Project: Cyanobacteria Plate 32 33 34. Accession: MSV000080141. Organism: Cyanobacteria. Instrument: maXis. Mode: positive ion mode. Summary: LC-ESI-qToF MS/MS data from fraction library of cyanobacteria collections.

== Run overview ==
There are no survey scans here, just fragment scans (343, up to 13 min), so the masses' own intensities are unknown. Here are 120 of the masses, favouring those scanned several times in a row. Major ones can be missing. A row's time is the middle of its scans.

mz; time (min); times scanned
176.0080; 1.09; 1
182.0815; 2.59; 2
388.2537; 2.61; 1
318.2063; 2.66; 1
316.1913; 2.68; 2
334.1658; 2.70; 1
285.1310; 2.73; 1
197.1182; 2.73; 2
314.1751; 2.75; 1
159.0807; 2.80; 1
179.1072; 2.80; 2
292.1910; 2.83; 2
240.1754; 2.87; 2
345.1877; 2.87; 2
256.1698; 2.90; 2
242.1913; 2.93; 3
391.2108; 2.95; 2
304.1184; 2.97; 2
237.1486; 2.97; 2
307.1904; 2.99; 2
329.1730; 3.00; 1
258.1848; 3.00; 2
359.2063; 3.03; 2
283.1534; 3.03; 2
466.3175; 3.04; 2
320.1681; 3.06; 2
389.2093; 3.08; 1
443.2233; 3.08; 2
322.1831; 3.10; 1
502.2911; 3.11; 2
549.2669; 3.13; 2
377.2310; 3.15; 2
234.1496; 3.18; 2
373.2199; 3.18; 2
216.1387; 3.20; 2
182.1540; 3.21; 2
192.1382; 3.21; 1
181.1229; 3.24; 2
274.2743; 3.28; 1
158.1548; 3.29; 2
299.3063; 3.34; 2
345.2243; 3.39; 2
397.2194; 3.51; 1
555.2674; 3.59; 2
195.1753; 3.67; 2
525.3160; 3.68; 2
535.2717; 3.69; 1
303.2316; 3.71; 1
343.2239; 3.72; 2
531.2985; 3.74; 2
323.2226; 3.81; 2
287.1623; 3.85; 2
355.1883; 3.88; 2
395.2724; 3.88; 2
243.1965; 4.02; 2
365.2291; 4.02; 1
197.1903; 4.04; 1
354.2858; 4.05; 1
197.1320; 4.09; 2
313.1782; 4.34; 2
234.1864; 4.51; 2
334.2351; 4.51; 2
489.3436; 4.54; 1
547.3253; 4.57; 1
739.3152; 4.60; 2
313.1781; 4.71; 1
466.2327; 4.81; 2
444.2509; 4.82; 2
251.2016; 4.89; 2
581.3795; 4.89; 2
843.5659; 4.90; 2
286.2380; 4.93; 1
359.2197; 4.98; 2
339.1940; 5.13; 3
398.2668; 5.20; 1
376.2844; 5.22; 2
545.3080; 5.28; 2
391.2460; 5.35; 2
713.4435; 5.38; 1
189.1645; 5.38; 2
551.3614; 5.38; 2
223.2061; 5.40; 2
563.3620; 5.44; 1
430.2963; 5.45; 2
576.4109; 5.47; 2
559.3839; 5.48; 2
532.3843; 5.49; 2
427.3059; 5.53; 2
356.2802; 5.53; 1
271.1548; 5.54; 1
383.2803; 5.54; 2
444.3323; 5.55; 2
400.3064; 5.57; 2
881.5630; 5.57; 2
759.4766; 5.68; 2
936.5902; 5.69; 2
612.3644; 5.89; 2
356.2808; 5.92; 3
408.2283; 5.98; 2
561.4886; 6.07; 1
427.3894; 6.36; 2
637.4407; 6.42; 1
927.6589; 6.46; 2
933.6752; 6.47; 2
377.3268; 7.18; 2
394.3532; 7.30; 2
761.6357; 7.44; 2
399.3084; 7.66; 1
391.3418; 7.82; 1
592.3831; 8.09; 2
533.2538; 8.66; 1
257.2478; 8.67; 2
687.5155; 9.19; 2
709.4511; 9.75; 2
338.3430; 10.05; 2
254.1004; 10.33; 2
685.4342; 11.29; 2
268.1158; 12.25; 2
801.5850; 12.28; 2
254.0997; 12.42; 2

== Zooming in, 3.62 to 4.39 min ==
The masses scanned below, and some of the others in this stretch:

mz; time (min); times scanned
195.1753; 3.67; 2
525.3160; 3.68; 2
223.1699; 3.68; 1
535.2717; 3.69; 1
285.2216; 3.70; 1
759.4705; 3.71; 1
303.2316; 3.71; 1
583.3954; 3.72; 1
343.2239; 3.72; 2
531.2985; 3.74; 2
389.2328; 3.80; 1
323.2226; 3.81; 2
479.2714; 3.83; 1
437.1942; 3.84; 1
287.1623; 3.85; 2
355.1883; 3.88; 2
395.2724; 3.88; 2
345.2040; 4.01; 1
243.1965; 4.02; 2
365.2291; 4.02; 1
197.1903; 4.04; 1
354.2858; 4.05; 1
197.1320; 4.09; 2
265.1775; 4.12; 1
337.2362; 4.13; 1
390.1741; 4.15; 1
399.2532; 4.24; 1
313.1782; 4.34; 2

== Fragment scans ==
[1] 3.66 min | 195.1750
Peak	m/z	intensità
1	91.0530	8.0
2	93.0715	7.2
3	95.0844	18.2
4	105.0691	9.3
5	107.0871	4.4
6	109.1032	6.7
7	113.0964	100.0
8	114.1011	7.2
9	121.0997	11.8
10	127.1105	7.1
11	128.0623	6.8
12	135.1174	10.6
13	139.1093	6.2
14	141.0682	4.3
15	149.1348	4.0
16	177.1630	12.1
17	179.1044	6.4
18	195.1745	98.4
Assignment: The ion is C13H23O+. May be an in-source fragment. (p = 0.91).
Peak assignments:
m/z 195.1745 C13H23O+ precursor
m/z 177.1630 C13H21+
m/z 135.1174 C10H15+
m/z 113.0964 C7H13O+
m/z 105.0691 C8H9+
m/z 95.0844 C7H11+

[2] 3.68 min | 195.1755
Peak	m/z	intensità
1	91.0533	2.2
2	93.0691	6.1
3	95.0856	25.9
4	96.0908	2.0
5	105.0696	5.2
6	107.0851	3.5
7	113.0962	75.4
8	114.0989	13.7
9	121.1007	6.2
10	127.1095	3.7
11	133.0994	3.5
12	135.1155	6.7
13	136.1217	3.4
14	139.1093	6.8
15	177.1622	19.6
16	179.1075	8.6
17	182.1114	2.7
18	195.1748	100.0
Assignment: The ion is C13H23O+. May be an in-source fragment. (p = 0.92).
Peak assignments:
m/z 195.1748 C13H23O+ precursor
m/z 121.1007 C9H13+
m/z 113.0962 C7H13O+
m/z 107.0851 C8H11+
m/z 105.0696 C8H9+
m/z 95.0856 C7H11+
m/z 93.0691 C7H9+

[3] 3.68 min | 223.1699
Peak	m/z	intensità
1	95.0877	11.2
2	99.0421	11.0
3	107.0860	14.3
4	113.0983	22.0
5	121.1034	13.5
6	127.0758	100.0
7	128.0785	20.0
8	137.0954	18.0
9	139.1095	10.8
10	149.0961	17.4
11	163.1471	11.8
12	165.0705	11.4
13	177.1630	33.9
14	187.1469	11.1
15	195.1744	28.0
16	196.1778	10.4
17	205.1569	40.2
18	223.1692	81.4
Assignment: The ion is C14H23O2+. (p = 1.00).
Peak assignments:
m/z 223.1692 C14H23O2+ precursor
m/z 195.1744 C13H23O+
m/z 187.1469 C14H19+
m/z 177.1630 C13H21+
m/z 163.1471 C12H19+
m/z 149.0961 C10H13O+
m/z 137.0954 C9H13O+
m/z 127.0758 C7H11O2+
m/z 107.0860 C8H11+

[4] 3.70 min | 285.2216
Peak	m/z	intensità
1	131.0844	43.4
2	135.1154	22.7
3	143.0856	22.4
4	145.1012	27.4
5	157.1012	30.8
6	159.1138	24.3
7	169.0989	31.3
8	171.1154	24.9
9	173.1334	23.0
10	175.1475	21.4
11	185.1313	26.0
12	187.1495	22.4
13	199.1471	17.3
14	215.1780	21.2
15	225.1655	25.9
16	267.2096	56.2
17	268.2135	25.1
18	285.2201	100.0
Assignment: The ion is C20H29O+. (p = 1.00).
Peak assignments:
m/z 285.2201 C20H29O+ precursor
m/z 267.2096 C20H27+
m/z 215.1780 C16H23+
m/z 199.1471 C15H19+
m/z 185.1313 C14H17+
m/z 175.1475 C13H19+
m/z 173.1334 C13H17+
m/z 157.1012 C12H13+
m/z 145.1012 C11H13+
m/z 143.0856 C11H11+
m/z 131.0844 C10H11+

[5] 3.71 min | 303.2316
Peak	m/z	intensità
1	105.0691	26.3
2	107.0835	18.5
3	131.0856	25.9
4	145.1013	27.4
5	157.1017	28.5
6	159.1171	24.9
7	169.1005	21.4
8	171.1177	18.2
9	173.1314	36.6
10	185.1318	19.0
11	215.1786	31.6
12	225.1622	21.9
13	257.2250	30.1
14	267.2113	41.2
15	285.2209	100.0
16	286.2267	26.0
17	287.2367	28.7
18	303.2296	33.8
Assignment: The ion is C20H31O2+. (p = 1.00).
Peak assignments:
m/z 303.2296 C20H31O2+ precursor
m/z 285.2209 C20H29O+
m/z 267.2113 C20H27+
m/z 257.2250 C19H29+
m/z 225.1622 C17H21+
m/z 215.1786 C16H23+
m/z 185.1318 C14H17+
m/z 173.1314 C13H17+
m/z 171.1177 C13H15+
m/z 159.1171 C12H15+
m/z 157.1017 C12H13+
m/z 145.1013 C11H13+
m/z 131.0856 C10H11+
m/z 105.0691 C8H9+

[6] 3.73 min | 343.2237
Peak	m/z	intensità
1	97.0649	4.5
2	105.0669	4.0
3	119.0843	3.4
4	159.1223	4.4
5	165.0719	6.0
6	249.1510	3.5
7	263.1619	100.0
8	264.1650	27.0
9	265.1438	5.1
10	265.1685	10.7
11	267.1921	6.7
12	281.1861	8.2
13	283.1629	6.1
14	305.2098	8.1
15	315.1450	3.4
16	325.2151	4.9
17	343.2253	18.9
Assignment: Ranked ion formulas (unconfirmed): C20H32NaO3+, score 0.17.

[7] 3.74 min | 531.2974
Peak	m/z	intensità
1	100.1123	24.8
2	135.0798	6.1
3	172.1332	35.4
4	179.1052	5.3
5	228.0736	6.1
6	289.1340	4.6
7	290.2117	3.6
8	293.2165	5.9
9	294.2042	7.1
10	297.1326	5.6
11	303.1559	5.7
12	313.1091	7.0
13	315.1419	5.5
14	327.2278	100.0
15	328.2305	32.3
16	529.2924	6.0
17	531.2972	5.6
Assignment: Ion formula probably C28H43N4O4S+. (p = 0.61).
Peak assignments:
m/z 327.2278 C17H31N2O4+
m/z 315.1419 C19H23O2S+
m/z 172.1332 C9H18NO2+
m/z 135.0798 C9H11O+
m/z 100.1123 C6H14N+

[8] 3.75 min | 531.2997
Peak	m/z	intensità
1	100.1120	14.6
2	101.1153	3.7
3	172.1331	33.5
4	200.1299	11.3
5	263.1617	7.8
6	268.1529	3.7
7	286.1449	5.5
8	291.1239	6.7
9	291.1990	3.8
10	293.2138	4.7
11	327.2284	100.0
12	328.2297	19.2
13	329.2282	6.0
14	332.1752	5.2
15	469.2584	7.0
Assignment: Ion formula probably C28H43N4O4S+. (p = 0.61).
Peak assignments:
m/z 327.2284 C17H31N2O4+
m/z 293.2138 C15H33O3S+
m/z 291.1239 C17H15N4O+
m/z 286.1449 C17H20NO3+
m/z 200.1299 C13H16N2+•
m/z 172.1331 C9H18NO2+
m/z 100.1120 C6H14N+

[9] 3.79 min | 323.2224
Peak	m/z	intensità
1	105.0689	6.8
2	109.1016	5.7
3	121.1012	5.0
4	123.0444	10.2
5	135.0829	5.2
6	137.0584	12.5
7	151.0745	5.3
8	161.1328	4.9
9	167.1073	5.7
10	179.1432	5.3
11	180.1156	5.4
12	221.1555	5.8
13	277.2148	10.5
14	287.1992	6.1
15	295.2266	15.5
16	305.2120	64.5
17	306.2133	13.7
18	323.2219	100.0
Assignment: Ion C19H31O4+, likely [M+H]+ of C19H30O4; structure open. (p = 0.78).
Peak assignments:
m/z 323.2219 C19H31O4+ precursor
m/z 305.2120 C19H29O3+
m/z 295.2266 C18H31O3+
m/z 287.1992 C19H27O2+
m/z 277.2148 C18H29O2+
m/z 179.1432 C12H19O+
m/z 167.1073 C10H15O2+
m/z 161.1328 C12H17+
m/z 151.0745 C9H11O2+
m/z 123.0444 C7H7O2+
m/z 121.1012 C9H13+
m/z 109.1016 C8H13+
m/z 105.0689 C8H9+

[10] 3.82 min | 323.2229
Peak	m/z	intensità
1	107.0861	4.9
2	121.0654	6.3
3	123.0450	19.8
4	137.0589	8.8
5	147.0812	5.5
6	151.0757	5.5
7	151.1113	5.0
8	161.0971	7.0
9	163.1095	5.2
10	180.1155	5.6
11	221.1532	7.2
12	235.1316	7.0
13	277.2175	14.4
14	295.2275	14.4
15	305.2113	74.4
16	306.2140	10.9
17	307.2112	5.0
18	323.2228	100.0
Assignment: Ion C19H31O4+, likely [M+H]+ of C19H30O4; structure open. (p = 0.78).
Peak assignments:
m/z 323.2228 C19H31O4+ precursor
m/z 305.2113 C19H29O3+
m/z 295.2275 C18H31O3+
m/z 277.2175 C18H29O2+
m/z 235.1316 C14H19O3+
m/z 221.1532 C14H21O2+
m/z 161.0971 C11H13O+
m/z 151.1113 C10H15O+
m/z 151.0757 C9H11O2+
m/z 147.0812 C10H11O+
m/z 137.0589 C8H9O2+
m/z 123.0450 C7H7O2+
m/z 121.0654 C8H9O+
m/z 107.0861 C8H11+

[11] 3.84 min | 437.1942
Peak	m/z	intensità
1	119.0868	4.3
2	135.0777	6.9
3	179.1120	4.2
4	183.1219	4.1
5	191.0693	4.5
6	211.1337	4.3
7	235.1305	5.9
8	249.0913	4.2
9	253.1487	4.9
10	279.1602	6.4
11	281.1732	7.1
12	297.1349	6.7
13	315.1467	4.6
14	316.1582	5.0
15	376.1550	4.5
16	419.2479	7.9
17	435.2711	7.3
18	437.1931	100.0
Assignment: Ion formula probably C24H30NaO6+. This scan alone may not settle the call.

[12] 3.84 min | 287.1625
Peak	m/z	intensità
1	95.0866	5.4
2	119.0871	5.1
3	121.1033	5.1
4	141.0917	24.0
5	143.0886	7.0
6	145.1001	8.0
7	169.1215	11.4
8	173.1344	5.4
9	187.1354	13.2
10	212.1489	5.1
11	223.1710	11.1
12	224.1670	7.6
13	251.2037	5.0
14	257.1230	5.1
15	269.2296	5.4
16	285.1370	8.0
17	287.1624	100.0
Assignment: Ion formula probably C16H24NaO3+.

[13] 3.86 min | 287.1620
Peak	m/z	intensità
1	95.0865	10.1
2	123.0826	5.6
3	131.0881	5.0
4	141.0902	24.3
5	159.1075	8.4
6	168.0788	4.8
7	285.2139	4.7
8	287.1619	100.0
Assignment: Ion formula probably C16H24NaO3+. This scan alone may not settle the call. (p = 0.80).
Peak assignments:
m/z 287.1619 C16H24NaO3+ precursor
m/z 168.0788 C9H12O3+•
m/z 141.0902 C8H13O2+
m/z 95.0865 C7H11+

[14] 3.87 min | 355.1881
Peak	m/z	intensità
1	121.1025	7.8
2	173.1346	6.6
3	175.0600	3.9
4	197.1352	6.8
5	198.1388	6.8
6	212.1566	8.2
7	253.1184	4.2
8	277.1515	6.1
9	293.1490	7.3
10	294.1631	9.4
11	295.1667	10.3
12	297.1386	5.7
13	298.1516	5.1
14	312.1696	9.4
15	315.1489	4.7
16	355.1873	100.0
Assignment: Ion formula probably C20H28NaO4+.

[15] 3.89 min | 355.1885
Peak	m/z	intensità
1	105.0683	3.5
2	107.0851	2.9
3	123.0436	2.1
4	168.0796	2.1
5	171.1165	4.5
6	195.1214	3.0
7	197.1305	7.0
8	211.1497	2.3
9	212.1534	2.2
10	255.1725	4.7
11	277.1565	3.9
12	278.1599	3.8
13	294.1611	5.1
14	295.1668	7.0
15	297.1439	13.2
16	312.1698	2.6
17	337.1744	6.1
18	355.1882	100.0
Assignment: Ion C20H28NaO4+, likely [M+Na]+ of C20H28O4; structure open. (p = 0.72).
Peak assignments:
m/z 355.1882 C20H28NaO4+ precursor
m/z 297.1439 C17H22NaO3+
m/z 295.1668 C18H24NaO2+
m/z 277.1565 C18H22NaO+
m/z 171.1165 C13H15+
m/z 123.0436 C7H7O2+
m/z 107.0851 C8H11+

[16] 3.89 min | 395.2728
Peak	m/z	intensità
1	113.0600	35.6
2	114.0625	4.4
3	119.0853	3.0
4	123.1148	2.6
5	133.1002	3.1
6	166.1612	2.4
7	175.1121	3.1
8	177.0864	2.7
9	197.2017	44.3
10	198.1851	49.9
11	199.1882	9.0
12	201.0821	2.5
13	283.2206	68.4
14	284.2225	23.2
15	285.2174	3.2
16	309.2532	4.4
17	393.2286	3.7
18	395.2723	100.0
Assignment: Low-mass fragments fit 113.0600 C6H9O2+. Ranked ion formulas (unconfirmed): C22H39N2O2S+, score 0.17.

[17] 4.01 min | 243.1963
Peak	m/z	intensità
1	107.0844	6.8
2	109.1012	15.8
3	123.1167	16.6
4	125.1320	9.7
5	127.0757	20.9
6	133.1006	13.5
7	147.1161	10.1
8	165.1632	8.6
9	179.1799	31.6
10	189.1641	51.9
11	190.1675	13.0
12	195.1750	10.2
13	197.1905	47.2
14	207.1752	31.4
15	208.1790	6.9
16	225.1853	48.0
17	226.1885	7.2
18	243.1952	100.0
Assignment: Ion C14H27O3+, likely [M+H]+ of C14H26O3; structure open. (p = 0.96).
Peak assignments:
m/z 243.1952 C14H27O3+ precursor
m/z 225.1853 C14H25O2+
m/z 207.1752 C14H23O+
m/z 197.1905 C13H25O+
m/z 195.1750 C13H23O+
m/z 189.1641 C14H21+
m/z 179.1799 C13H23+
m/z 165.1632 C12H21+
m/z 147.1161 C11H15+
m/z 133.1006 C10H13+
m/z 127.0757 C7H11O2+
m/z 125.1320 C9H17+
m/z 123.1167 C9H15+
m/z 109.1012 C8H13+
m/z 107.0844 C8H11+
Candidates for C14H26O3 [M+H]+, with the chance of each:
5-oxotetradecanoic acid, CCCCCCCCCC(=O)CCCC(=O)O, p=28%
6-Ketomyristic acid, CCCCCCCCC(=O)CCCCC(=O)O, p=3%
something else, p=69%

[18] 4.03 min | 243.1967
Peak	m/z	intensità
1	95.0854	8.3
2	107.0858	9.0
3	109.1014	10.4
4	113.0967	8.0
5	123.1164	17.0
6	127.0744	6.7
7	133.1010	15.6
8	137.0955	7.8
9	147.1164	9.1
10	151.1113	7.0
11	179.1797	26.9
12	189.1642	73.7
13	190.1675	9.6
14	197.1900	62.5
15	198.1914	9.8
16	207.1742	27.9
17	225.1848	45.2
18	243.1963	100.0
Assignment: Ion C14H27O3+, likely [M+H]+ of C14H26O3; structure open. (p = 0.97).
Peak assignments:
m/z 243.1963 C14H27O3+ precursor
m/z 225.1848 C14H25O2+
m/z 207.1742 C14H23O+
m/z 197.1900 C13H25O+
m/z 189.1642 C14H21+
m/z 179.1797 C13H23+
m/z 147.1164 C11H15+
m/z 133.1010 C10H13+
m/z 127.0744 C7H11O2+
m/z 123.1164 C9H15+
m/z 113.0967 C7H13O+
m/z 109.1014 C8H13+
m/z 107.0858 C8H11+
m/z 95.0854 C7H11+
Candidates for C14H26O3 [M+H]+, with the chance of each:
5-oxotetradecanoic acid, CCCCCCCCCC(=O)CCCC(=O)O, p=28%
6-Ketomyristic acid, CCCCCCCCC(=O)CCCCC(=O)O, p=3%
something else, p=69%

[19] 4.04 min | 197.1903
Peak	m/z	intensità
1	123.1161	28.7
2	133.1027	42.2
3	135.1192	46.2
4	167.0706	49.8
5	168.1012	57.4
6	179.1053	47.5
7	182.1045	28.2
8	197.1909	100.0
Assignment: Ion C13H25O+, likely [M+H]+ of C13H24O; structure open. Some main peaks are unassigned, so the spectrum may be mixed.

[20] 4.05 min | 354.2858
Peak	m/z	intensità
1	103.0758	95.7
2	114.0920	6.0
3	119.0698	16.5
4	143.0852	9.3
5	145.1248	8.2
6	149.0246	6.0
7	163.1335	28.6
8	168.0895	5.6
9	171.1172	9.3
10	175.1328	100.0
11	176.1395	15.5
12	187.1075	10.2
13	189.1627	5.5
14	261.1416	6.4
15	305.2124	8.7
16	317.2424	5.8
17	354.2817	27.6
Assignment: [M+NH4]+ of C17H36O6; best candidate, uncertain: CCCCOCCOCCOCOCCOCCOCCCC. (p = 0.50).
Peak assignments:
m/z 354.2817 C17H40NO6+ precursor
m/z 189.1627 C14H21+
m/z 175.1328 C9H19O3+
m/z 171.1172 C13H15+
m/z 163.1335 C8H19O3+
m/z 143.0852 C11H11+
m/z 119.0698 C5H11O3+
m/z 103.0758 C5H11O2+
Candidates for C17H36O6 [M+NH4]+, with the chance of each:
CCCCOCCOCCOCOCCOCCOCCCC, p=50%
CC(C)COCCOCCOCOCCOCCOCC(C)C, p=8%
something else, p=42%

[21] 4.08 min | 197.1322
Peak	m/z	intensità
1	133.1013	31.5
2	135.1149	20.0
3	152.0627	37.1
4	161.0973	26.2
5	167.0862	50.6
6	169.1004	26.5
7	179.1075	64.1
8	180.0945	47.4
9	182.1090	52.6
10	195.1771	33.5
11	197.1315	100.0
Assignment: Ion formula probably C15H17+.

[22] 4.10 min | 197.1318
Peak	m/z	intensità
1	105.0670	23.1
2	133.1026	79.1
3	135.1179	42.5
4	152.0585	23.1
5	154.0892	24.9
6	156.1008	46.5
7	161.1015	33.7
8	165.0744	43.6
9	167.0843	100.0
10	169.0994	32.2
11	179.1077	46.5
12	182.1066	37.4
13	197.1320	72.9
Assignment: Ion formula probably C15H17+. This spectrum alone may not be enough to confirm it. Some main peaks are unassigned, so the spectrum may be mixed.

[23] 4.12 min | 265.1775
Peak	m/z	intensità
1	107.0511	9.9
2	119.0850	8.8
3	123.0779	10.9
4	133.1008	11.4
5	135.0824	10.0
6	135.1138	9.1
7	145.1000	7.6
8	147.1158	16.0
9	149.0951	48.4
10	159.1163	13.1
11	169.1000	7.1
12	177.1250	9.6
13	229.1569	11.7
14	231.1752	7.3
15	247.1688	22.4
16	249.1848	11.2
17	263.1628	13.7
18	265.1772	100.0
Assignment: Ion formula probably C14H26NaO3+.

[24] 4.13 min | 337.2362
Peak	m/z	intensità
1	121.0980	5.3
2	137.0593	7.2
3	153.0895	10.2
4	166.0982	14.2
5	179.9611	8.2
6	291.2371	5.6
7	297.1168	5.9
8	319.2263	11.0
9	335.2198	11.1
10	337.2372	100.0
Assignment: Ion formula probably C20H33O4+.

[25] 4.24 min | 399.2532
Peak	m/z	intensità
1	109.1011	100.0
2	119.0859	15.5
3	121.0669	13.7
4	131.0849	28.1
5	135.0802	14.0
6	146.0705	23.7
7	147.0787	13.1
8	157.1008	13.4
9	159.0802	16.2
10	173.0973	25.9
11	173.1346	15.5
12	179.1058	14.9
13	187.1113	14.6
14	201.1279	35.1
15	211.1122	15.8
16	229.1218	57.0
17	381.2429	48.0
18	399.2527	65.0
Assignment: Ion C25H35O4+, likely [M+H]+ of C25H34O4; structure open. (p = 0.85). Likely class: Prenol lipids.
Peak assignments:
m/z 399.2527 C25H35O4+ precursor
m/z 381.2429 C25H33O3+
m/z 229.1218 C15H17O2+
m/z 211.1122 C15H15O+
m/z 201.1279 C14H17O+
m/z 187.1113 C13H15O+
m/z 179.1058 C11H15O2+
m/z 159.0802 C11H11O+
m/z 157.1008 C12H13+
m/z 135.0802 C9H11O+
m/z 131.0849 C10H11+
m/z 119.0859 C9H11+
m/z 109.1011 C8H13+
Candidates for C25H34O4 [M+H]+, with the chance of each:
Apo-12a(2)-fucoxanthinal, CC(C=O)=CC=CC=C(C)C=CC=C(C)C(=O)CC12OC1(C)CC(O)CC2(C)C, p=23%
CC(C=O)=CC=CC=C(C)C=CC=C(C)C(O)=CC(=O)C1(C)CC(O)CC1(C)C, p=18%
something else, p=59%

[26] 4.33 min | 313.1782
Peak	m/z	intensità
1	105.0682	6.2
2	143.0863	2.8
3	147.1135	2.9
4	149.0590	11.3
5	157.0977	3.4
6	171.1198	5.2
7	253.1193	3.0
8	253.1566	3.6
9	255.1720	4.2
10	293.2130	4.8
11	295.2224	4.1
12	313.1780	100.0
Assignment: Ion formula probably C18H26NaO3+. (p = 0.68).
Peak assignments:
m/z 313.1780 C18H26NaO3+ precursor
m/z 255.1720 C16H24NaO+
m/z 253.1566 C16H22NaO+
m/z 253.1193 C15H18NaO2+
m/z 149.0590 C9H9O2+
m/z 143.0863 C11H11+
Candidates for C18H26O3 [M+Na]+, with the chance of each:
CC(=O)OC1CCC2(C)C(=CCC3C(=O)C(C)CCC32)C1, p=42%
something else, p=58%

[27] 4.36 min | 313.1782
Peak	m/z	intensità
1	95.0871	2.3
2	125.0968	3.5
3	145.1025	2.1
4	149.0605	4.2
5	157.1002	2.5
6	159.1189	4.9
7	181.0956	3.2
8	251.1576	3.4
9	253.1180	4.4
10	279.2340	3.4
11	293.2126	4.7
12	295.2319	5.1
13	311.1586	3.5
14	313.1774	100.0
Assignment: Ion formula probably C18H26NaO3+. This scan alone may not settle the call.

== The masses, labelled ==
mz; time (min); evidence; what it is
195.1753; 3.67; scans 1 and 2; probably C13H23O+
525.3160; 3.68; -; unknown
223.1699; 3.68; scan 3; C14H23O2+
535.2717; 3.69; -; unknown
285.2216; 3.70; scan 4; C20H29O+
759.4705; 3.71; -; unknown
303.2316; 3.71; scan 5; C20H31O2+
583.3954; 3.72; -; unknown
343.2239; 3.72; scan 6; unknown
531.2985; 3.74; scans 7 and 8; tentatively C28H43N4O4S+
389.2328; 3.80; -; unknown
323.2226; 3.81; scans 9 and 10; probably C19H30O4 [M+H]+
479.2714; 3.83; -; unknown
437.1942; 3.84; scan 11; tentatively C24H30NaO6+
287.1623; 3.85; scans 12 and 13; tentatively C16H24NaO3+
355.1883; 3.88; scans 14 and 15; probably C20H28O4 [M+Na]+
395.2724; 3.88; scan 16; unknown
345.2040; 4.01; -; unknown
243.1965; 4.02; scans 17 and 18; probably C14H26O3 [M+H]+
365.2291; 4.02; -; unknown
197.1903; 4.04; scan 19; probably C13H24O [M+H]+ (the spectrum may be mixed)
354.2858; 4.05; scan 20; tentatively CCCCOCCOCCOCOCCOCCOCCCC, C17H36O6 [M+NH4]+, usually a lab contaminant
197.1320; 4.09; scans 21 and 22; tentatively C15H17+
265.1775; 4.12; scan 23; tentatively C14H26NaO3+
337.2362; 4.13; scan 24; tentatively C20H33O4+
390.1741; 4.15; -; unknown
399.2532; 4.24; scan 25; probably C25H34O4 [M+H]+
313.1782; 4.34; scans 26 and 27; tentatively C18H26NaO3+